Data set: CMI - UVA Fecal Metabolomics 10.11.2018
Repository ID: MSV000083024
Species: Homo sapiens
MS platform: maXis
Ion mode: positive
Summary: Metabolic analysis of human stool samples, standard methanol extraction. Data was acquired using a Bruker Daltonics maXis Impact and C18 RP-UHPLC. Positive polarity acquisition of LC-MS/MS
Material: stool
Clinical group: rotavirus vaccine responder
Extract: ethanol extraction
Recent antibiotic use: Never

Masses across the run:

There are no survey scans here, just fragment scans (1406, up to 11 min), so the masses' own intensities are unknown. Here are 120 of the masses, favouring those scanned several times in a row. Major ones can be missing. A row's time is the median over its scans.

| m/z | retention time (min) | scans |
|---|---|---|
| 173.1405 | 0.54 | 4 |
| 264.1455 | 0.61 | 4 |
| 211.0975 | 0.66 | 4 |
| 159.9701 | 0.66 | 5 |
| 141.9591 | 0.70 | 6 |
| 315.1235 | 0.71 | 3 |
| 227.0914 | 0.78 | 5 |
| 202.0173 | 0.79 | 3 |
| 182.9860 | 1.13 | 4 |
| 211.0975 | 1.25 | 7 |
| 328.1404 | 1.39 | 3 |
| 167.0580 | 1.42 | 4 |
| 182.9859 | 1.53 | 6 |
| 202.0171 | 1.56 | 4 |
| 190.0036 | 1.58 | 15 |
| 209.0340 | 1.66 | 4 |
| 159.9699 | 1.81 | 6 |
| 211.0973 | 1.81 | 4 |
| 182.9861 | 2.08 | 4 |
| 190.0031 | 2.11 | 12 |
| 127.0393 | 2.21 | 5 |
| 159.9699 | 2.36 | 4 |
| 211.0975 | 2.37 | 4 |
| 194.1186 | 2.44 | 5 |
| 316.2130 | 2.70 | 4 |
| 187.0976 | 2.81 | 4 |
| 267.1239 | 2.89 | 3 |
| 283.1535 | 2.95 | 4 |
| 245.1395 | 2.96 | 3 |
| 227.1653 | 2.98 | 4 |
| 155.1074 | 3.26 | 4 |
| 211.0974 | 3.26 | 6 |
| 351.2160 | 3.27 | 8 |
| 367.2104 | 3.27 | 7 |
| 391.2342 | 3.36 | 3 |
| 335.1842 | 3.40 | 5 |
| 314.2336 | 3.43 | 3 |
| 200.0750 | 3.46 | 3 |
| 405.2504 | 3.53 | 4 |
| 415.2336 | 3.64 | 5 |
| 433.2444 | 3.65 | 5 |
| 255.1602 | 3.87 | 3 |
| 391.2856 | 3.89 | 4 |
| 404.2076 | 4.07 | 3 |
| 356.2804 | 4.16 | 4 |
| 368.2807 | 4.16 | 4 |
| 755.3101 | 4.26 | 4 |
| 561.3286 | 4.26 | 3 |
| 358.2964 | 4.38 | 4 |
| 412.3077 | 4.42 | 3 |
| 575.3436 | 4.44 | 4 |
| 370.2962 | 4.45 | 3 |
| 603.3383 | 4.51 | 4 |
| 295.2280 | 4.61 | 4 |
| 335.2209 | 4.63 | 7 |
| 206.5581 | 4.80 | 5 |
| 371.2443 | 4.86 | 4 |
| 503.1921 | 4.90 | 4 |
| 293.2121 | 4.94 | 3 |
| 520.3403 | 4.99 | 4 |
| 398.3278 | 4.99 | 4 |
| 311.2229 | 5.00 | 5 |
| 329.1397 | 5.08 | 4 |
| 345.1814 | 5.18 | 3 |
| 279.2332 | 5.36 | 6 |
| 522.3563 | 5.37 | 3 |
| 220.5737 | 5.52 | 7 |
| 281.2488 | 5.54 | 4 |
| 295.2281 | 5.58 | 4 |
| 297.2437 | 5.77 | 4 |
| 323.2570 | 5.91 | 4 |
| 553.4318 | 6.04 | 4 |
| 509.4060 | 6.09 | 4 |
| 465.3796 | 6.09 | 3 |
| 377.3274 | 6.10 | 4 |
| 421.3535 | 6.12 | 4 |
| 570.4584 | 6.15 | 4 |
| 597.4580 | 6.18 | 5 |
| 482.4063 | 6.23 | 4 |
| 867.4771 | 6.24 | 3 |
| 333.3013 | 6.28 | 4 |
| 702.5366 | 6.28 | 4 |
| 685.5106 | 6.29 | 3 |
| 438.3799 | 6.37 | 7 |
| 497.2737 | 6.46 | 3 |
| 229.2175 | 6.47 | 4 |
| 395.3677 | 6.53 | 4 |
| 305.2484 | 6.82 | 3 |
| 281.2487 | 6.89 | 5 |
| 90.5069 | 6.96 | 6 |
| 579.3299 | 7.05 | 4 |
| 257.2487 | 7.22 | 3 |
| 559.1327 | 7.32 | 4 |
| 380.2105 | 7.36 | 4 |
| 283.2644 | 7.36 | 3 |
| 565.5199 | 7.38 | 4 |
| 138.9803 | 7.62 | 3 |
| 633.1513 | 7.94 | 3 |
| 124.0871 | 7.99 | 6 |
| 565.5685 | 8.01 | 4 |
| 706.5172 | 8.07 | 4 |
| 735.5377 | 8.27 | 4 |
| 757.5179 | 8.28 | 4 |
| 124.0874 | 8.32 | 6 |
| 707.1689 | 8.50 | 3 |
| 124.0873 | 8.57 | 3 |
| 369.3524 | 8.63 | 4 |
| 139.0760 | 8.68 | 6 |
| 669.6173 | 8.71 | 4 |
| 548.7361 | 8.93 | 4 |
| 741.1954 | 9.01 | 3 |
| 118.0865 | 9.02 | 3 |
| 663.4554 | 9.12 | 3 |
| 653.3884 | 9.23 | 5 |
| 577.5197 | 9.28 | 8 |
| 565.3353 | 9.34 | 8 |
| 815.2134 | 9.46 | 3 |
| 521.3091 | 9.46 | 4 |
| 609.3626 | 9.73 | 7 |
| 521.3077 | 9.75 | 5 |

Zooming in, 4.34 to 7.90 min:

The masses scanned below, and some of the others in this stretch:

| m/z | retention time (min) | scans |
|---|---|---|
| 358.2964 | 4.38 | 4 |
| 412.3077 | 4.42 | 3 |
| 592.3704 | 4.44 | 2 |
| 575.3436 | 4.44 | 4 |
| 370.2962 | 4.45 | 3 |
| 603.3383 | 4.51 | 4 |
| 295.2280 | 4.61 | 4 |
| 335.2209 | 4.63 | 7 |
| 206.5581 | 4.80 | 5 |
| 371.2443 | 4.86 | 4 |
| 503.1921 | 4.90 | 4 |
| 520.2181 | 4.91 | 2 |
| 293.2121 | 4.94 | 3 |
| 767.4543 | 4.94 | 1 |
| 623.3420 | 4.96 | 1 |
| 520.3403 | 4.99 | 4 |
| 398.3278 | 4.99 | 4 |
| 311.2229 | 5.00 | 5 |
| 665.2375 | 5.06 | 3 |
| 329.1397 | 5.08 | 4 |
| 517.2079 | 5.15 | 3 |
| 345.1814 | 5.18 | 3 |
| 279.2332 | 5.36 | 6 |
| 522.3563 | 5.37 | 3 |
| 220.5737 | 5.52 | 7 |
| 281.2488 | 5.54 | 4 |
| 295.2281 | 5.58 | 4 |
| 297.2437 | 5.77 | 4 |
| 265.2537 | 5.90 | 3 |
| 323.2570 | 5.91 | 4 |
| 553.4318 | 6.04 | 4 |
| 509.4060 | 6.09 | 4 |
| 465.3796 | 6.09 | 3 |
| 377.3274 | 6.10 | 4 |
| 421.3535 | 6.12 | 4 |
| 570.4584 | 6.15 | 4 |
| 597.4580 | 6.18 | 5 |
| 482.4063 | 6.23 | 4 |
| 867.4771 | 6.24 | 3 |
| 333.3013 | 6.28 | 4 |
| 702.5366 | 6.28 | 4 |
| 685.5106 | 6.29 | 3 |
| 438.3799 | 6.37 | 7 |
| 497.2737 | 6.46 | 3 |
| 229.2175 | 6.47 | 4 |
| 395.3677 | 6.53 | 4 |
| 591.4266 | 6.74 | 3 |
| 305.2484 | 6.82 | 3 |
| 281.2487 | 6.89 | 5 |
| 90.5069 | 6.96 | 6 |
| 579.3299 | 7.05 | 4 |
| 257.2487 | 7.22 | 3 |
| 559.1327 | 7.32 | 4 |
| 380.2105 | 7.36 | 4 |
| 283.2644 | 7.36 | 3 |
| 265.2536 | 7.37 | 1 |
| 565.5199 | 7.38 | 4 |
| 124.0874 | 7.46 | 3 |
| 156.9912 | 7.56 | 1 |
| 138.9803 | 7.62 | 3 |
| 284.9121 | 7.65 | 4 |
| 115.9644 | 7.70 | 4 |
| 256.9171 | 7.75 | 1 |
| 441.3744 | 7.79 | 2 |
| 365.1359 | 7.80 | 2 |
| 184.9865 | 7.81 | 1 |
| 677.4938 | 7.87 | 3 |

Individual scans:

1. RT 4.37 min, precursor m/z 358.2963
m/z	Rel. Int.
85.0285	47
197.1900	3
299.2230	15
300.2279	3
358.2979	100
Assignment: Lipid: CAR 13:0 (C20H39NO4, [M+H]+).
Annotated peaks:
- 85.0285: C4H5O2+
- 197.1900: C13H25O+
- 299.2230: C17H31O4+ loss of C3H9N
- 358.2979: C20H40NO4+ precursor

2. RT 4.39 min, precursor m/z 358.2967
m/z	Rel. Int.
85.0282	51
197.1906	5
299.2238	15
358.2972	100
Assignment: acylcarnitine; CAR 13:0; C20H39NO4; [M+H]+. The spectrum gives chain length, not branching or attachment site.
Annotated peaks:
- 85.0282: C4H5O2+
- 197.1906: C13H25O+
- 299.2238: C17H31O4+ loss of C3H9N
- 358.2972: C20H40NO4+ precursor

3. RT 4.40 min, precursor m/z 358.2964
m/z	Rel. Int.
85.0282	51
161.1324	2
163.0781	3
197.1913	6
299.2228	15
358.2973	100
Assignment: Ion formula C20H40NO4+; adduct and structure open. Confidence 0.99. Likely class: Fatty Acyls.
Annotated peaks:
- 85.0282: C4H5O2+
- 161.1324: C12H17+
- 197.1913: C13H25O+
- 299.2228: C17H31O4+ loss of C3H9N
- 358.2973: C20H40NO4+ precursor

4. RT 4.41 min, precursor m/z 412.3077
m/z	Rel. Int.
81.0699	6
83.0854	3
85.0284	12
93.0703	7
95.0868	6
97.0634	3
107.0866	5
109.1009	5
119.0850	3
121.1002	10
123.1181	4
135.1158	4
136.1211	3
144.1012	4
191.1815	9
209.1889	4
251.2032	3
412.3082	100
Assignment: CAR 16:2;O, C23H41NO5, [M+H]+; acylcarnitine by its class-specific fragments.
Annotated peaks:
- 81.0699: C6H9+
- 83.0854: C6H11+
- 85.0284: C4H5O2+
- 93.0703: C7H9+
- 95.0868: C7H11+
- 107.0866: C8H11+
- 109.1009: C8H13+
- 123.1181: C9H15+
- 412.3082: C23H42NO5+ precursor

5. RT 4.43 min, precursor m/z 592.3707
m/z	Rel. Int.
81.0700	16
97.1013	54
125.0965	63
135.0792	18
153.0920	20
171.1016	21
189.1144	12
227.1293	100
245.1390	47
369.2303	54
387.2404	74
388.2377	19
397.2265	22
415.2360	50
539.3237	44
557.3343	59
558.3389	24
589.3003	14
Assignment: Likely formula C29H50O11 ([M+NH4]+, ion C29H54NO11+). Confidence 0.95.
Annotated peaks:
- 81.0700: C6H9+
- 97.1013: C7H13+
- 125.0965: C8H13O+
- 153.0920: C9H13O2+
- 171.1016: C9H15O3+
- 227.1293: C12H19O4+
- 245.1390: C12H21O5+
- 369.2303: C20H33O6+
- 387.2404: C20H35O7+
- 415.2360: C21H35O8+
- 539.3237: C29H47O9+ loss of 2 H2O + NH3
- 557.3343: C29H49O10+ loss of H2O + NH3

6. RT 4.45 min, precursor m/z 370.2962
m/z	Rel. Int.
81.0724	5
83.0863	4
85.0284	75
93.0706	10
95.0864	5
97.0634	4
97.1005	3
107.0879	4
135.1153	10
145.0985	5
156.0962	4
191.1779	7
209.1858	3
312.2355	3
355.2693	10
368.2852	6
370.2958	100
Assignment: Ion formula C21H40NO4+; adduct and structure open. Confidence 1.00.
Annotated peaks:
- 83.0863: C6H11+
- 85.0284: C4H5O2+
- 93.0706: C7H9+
- 95.0864: C7H11+
- 370.2958: C21H40NO4+ precursor

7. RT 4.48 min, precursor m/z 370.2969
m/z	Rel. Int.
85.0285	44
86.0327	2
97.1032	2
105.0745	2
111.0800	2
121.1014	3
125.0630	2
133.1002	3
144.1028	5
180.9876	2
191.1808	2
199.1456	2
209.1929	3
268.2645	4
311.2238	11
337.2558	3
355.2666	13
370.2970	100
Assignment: Fragments are those of a acylcarnitine. Mass fits CAR 14:1, C21H39NO4, as [M+H]+.
Annotated peaks:
- 85.0285: C4H5O2+
- 111.0800: C7H11O+
- 121.1014: C9H13+
- 144.1028: C7H14NO2+
- 191.1808: C14H23+
- 268.2645: C17H34NO+
- 311.2238: C18H31O4+ loss of C3H9N
- 370.2970: C21H40NO4+ precursor

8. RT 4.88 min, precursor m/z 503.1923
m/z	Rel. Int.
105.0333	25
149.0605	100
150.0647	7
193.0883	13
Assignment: Likely formula C26H30O10 ([M+H]+, ion C26H31O10+). Confidence 0.98. Likely class: Benzene and substituted derivatives.
Annotated peaks:
- 105.0333: C7H5O+
- 149.0605: C9H9O2+
Possible structures for C26H30O10 [M+H]+ (probability):
- O=C(CCC(=O)OCCOCCOC(=O)c1ccccc1)OCCOCCOC(=O)c1ccccc1 (in silico) (22%)
- not listed (78%)

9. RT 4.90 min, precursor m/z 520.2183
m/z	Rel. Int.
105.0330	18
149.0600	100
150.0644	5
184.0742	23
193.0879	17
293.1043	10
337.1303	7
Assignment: Appears at about the same time as scan 8, and the two masses fit one molecule, C26H30O10, as [M+H]+ there and [M+NH4]+ here. So this ion is probably C26H34NO10+.
Annotated peaks:
- 105.0330: C7H5O+
- 149.0600: C9H9O2+
- 293.1043: C15H17O6+
- 337.1303: C17H21O7+
Possible structures for C26H30O10 [M+NH4]+ (probability):
- O=C(CCC(=O)OCCOCCOC(=O)c1ccccc1)OCCOCCOC(=O)c1ccccc1 (in silico) (23%)
- not listed (77%)

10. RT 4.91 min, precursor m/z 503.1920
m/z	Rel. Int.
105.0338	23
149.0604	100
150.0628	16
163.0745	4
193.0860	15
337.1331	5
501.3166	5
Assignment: Likely formula C26H30O10 ([M+H]+, ion C26H31O10+). Confidence 0.94.
Annotated peaks:
- 105.0338: C7H5O+
- 149.0604: C9H9O2+
- 193.0860: C11H13O3+
Possible structures for C26H30O10 [M+H]+ (probability):
- O=C(CCC(=O)OCCOCCOC(=O)c1ccccc1)OCCOCCOC(=O)c1ccccc1 (in silico) (22%)
- not listed (78%)

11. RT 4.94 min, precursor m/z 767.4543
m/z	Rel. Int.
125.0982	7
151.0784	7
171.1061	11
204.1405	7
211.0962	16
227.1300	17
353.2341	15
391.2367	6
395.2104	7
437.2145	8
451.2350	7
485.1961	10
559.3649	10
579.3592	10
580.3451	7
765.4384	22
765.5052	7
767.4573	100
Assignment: Formula: undetermined. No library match.

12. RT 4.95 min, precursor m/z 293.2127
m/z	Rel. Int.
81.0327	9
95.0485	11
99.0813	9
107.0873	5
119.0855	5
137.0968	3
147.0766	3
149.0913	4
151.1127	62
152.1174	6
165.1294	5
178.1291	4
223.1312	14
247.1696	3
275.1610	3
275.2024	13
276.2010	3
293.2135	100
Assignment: Ion formula C18H29O3+; adduct and structure open. Confidence 0.97.
Annotated peaks:
- 99.0813: C6H11O+
- 119.0855: C9H11+
- 137.0968: C9H13O+
- 151.1127: C10H15O+
- 247.1696: C16H23O2+ loss of C2H6O
- 275.2024: C18H27O2+ loss of H2O
- 293.2135: C18H29O3+ precursor
Possible structures for C18H28O3 [M+H]+ (probability):
- Mueggelone, CCC=CCC1OC1C=CC1CCCCCCCC(=O)O1 (14%)
- O=C(O)C1(CC2CCC3(CCCCC3)O2)CC2CCC1C2 (4%)
- not listed (82%)

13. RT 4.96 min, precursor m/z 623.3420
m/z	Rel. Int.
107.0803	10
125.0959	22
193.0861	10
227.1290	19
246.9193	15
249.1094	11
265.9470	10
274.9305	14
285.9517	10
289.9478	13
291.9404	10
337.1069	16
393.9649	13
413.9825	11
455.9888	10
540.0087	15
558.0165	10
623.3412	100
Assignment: Best ion formula, uncertain: C31H52NaO11+. The call may need more than this one scan.

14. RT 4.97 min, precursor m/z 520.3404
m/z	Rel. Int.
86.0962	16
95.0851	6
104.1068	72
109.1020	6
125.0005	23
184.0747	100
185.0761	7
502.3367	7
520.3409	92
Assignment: [M+H]+ of LPC 18:2, C26H50NO7P (rule-based lipid annotation).
Annotated peaks:
- 86.0962: C5H12N+
- 95.0851: C7H11+
- 104.1068: C5H14NO+
- 109.1020: C8H13+
- 125.0005: C2H6O4P+
- 184.0747: C5H15NO4P+
- 520.3409: C26H51NO7P+ precursor

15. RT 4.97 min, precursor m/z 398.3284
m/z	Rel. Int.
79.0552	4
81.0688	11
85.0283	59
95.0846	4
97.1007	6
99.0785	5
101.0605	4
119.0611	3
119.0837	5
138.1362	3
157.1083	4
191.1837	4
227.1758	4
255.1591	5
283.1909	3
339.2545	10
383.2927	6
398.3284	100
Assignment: Ion formula C23H44NO4+; adduct and structure open. Confidence 0.95. Likely class: Fatty Acyls.
Annotated peaks:
- 79.0552: C6H7+
- 85.0283: C4H5O2+
- 97.1007: C7H13+
- 101.0605: C5H9O2+
- 255.1591: C14H23O4+
- 283.1909: C16H27O4+
- 339.2545: C20H35O4+ loss of C3H9N
- 398.3284: C23H44NO4+ precursor

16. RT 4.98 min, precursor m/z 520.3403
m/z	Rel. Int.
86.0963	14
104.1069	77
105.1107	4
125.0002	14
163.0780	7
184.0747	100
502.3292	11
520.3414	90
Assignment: [M+H]+ of LPC 18:2, C26H50NO7P (rule-based lipid annotation).
Annotated peaks:
- 86.0963: C5H12N+
- 104.1069: C5H14NO+
- 125.0002: C2H6O4P+
- 184.0747: C5H15NO4P+
- 502.3292: C26H49NO6P+ loss of H2O
- 520.3414: C26H51NO7P+ precursor

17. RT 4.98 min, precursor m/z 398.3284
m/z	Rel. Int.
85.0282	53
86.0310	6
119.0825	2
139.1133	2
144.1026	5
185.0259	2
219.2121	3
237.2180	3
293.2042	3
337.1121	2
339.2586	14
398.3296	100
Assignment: Ion formula C23H44NO4+; adduct and structure open. Confidence 0.98. Likely class: Fatty Acyls.
Annotated peaks:
- 85.0282: C4H5O2+
- 139.1133: C9H15O+
- 144.1026: C7H14NO2+
- 219.2121: C16H27+
- 398.3296: C23H44NO4+ precursor

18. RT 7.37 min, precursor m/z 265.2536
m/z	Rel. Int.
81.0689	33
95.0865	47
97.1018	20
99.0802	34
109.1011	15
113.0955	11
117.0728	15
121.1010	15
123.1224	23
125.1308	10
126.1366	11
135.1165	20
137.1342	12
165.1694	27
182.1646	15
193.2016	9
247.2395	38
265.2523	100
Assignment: Ion formula C18H33O+; adduct and structure open.

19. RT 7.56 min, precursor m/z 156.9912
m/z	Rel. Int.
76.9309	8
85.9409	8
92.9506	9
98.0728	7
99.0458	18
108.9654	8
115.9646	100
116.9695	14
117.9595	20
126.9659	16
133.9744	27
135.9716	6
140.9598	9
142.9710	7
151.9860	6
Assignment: Reads as inorganic or metal-containing ion. Confidence 0.80.

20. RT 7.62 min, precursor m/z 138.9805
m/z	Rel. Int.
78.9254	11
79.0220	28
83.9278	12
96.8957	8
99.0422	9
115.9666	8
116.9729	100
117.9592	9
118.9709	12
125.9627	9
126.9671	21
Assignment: Reads as inorganic or metal-containing ion. Confidence 0.80.

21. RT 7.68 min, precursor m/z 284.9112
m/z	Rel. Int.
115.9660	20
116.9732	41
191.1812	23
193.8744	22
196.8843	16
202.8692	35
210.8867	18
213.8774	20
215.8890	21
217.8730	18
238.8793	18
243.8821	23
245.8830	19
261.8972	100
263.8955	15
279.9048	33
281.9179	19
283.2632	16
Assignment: Reads as inorganic or metal-containing ion. Confidence 0.65.

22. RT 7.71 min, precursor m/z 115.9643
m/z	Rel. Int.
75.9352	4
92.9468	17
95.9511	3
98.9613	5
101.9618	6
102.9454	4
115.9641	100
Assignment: Reads as inorganic or metal-containing ion. Confidence 0.80.

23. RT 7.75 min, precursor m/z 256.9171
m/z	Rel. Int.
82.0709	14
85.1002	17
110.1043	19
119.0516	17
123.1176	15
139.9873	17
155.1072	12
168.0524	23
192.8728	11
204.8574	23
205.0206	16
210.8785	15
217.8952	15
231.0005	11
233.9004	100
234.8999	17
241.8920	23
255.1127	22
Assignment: Formula: undetermined. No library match.

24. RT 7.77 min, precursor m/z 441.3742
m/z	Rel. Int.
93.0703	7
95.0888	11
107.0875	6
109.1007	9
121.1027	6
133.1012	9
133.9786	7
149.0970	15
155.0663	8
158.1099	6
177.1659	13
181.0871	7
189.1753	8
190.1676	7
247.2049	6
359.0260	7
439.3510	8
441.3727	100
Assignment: Best ion formula, uncertain: C30H49O2+.

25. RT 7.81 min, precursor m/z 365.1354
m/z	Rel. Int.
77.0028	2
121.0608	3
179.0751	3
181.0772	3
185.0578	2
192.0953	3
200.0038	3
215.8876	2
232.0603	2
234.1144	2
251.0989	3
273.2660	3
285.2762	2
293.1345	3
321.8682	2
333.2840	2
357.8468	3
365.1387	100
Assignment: Best ion formula, uncertain: C20H22NaO5+. This scan alone may not settle the call.

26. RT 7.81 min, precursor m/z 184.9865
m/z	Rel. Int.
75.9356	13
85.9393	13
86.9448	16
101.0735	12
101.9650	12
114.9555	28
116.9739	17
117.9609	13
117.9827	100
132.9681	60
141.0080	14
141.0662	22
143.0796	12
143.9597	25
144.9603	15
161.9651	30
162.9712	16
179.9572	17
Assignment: Reads as inorganic or metal-containing ion. Confidence 0.65.

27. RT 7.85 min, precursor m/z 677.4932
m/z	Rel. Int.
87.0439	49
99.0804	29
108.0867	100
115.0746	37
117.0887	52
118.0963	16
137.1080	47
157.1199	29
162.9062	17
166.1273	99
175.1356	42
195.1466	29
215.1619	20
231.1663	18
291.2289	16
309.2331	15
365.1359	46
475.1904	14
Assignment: By mass alone: 137.1080 C8H13N2+, 87.0439 C4H7O2+. Formula: undetermined. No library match.

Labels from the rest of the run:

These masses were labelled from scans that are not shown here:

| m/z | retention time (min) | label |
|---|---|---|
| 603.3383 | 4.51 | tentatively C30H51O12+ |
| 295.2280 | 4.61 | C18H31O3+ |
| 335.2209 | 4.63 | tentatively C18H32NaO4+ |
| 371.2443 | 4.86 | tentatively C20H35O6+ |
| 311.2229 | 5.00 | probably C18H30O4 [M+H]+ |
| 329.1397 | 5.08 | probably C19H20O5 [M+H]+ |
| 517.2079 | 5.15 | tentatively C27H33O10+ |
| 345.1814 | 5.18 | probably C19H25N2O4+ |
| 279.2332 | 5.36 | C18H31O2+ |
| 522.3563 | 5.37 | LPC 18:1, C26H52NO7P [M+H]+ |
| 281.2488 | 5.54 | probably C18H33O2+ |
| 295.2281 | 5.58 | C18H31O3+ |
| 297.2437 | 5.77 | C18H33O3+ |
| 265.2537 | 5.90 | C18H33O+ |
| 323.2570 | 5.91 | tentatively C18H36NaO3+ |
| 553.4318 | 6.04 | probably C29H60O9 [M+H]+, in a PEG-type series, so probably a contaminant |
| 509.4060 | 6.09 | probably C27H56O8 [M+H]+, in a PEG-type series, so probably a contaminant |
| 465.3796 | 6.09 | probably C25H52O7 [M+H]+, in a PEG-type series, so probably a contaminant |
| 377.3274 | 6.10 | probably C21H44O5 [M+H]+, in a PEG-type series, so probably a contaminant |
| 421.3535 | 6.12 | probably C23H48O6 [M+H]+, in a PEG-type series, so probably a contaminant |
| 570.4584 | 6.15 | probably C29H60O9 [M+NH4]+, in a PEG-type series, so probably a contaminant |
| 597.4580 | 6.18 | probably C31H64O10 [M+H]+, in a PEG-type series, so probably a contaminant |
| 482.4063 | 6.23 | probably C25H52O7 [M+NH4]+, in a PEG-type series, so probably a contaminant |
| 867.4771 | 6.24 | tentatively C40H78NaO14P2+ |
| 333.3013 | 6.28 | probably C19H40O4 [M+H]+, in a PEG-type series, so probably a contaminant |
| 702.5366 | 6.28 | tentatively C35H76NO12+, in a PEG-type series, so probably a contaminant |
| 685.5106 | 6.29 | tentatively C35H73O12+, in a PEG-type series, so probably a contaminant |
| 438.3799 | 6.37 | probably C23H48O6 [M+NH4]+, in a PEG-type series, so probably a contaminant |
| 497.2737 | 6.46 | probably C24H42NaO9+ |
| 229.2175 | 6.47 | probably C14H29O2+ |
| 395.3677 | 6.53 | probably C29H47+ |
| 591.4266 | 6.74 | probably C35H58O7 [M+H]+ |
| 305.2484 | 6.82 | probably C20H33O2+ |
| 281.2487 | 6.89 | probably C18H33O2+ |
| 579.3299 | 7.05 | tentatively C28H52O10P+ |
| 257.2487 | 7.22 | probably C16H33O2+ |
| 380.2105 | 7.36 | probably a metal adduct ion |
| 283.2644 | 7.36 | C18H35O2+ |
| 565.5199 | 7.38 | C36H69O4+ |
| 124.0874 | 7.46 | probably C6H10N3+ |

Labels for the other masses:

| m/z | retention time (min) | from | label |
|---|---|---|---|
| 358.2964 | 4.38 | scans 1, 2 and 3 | CAR 13:0, C20H39NO4 [M+H]+ |
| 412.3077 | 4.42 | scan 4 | CAR 16:2;O, C23H41NO5 [M+H]+ |
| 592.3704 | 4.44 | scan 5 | probably C29H50O11 [M+NH4]+ |
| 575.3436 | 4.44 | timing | probably [M+H]+ of the molecule that gives 592.3704 (C29H50O11) |
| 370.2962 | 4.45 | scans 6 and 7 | CAR 14:1, C21H39NO4 [M+H]+ |
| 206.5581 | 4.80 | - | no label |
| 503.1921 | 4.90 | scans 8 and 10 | probably C26H30O10 [M+H]+ |
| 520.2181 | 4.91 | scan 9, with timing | probably [M+NH4]+ of the molecule that gives 503.1921 (C26H30O10) |
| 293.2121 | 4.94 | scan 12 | C18H29O3+ |
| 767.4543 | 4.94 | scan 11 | no label |
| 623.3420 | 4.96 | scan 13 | tentatively C31H52NaO11+ |
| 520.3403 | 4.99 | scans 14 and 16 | LPC 18:2, C26H50NO7P [M+H]+ |
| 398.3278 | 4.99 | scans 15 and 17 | C23H44NO4+ |
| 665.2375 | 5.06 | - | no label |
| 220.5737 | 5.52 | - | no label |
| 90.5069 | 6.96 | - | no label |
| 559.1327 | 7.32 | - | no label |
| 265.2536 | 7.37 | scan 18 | probably C18H33O+ |
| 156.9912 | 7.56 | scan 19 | probably an inorganic or metal-containing ion |
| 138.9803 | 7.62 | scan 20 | probably an inorganic or metal-containing ion |
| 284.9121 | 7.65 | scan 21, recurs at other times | probably an inorganic or metal-containing ion (perhaps background, or a peak's tail) |
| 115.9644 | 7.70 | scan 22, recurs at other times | probably an inorganic or metal-containing ion (perhaps background, or a peak's tail) |
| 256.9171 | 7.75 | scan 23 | no label |
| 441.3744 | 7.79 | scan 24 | tentatively C30H49O2+ |
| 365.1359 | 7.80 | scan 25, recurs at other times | tentatively C20H22NaO5+ (perhaps background, or a peak's tail) |
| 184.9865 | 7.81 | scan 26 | probably an inorganic or metal-containing ion |
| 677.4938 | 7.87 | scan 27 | no label |

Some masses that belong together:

- At 4.44 min, 2 masses probably come from one molecule, C29H50O11: 592.3704 [M+NH4]+ and 575.3436 [M+H]+.
- At 4.90 min, 2 masses probably come from one molecule, C26H30O10: 503.1921 [M+H]+ and 520.2181 [M+NH4]+.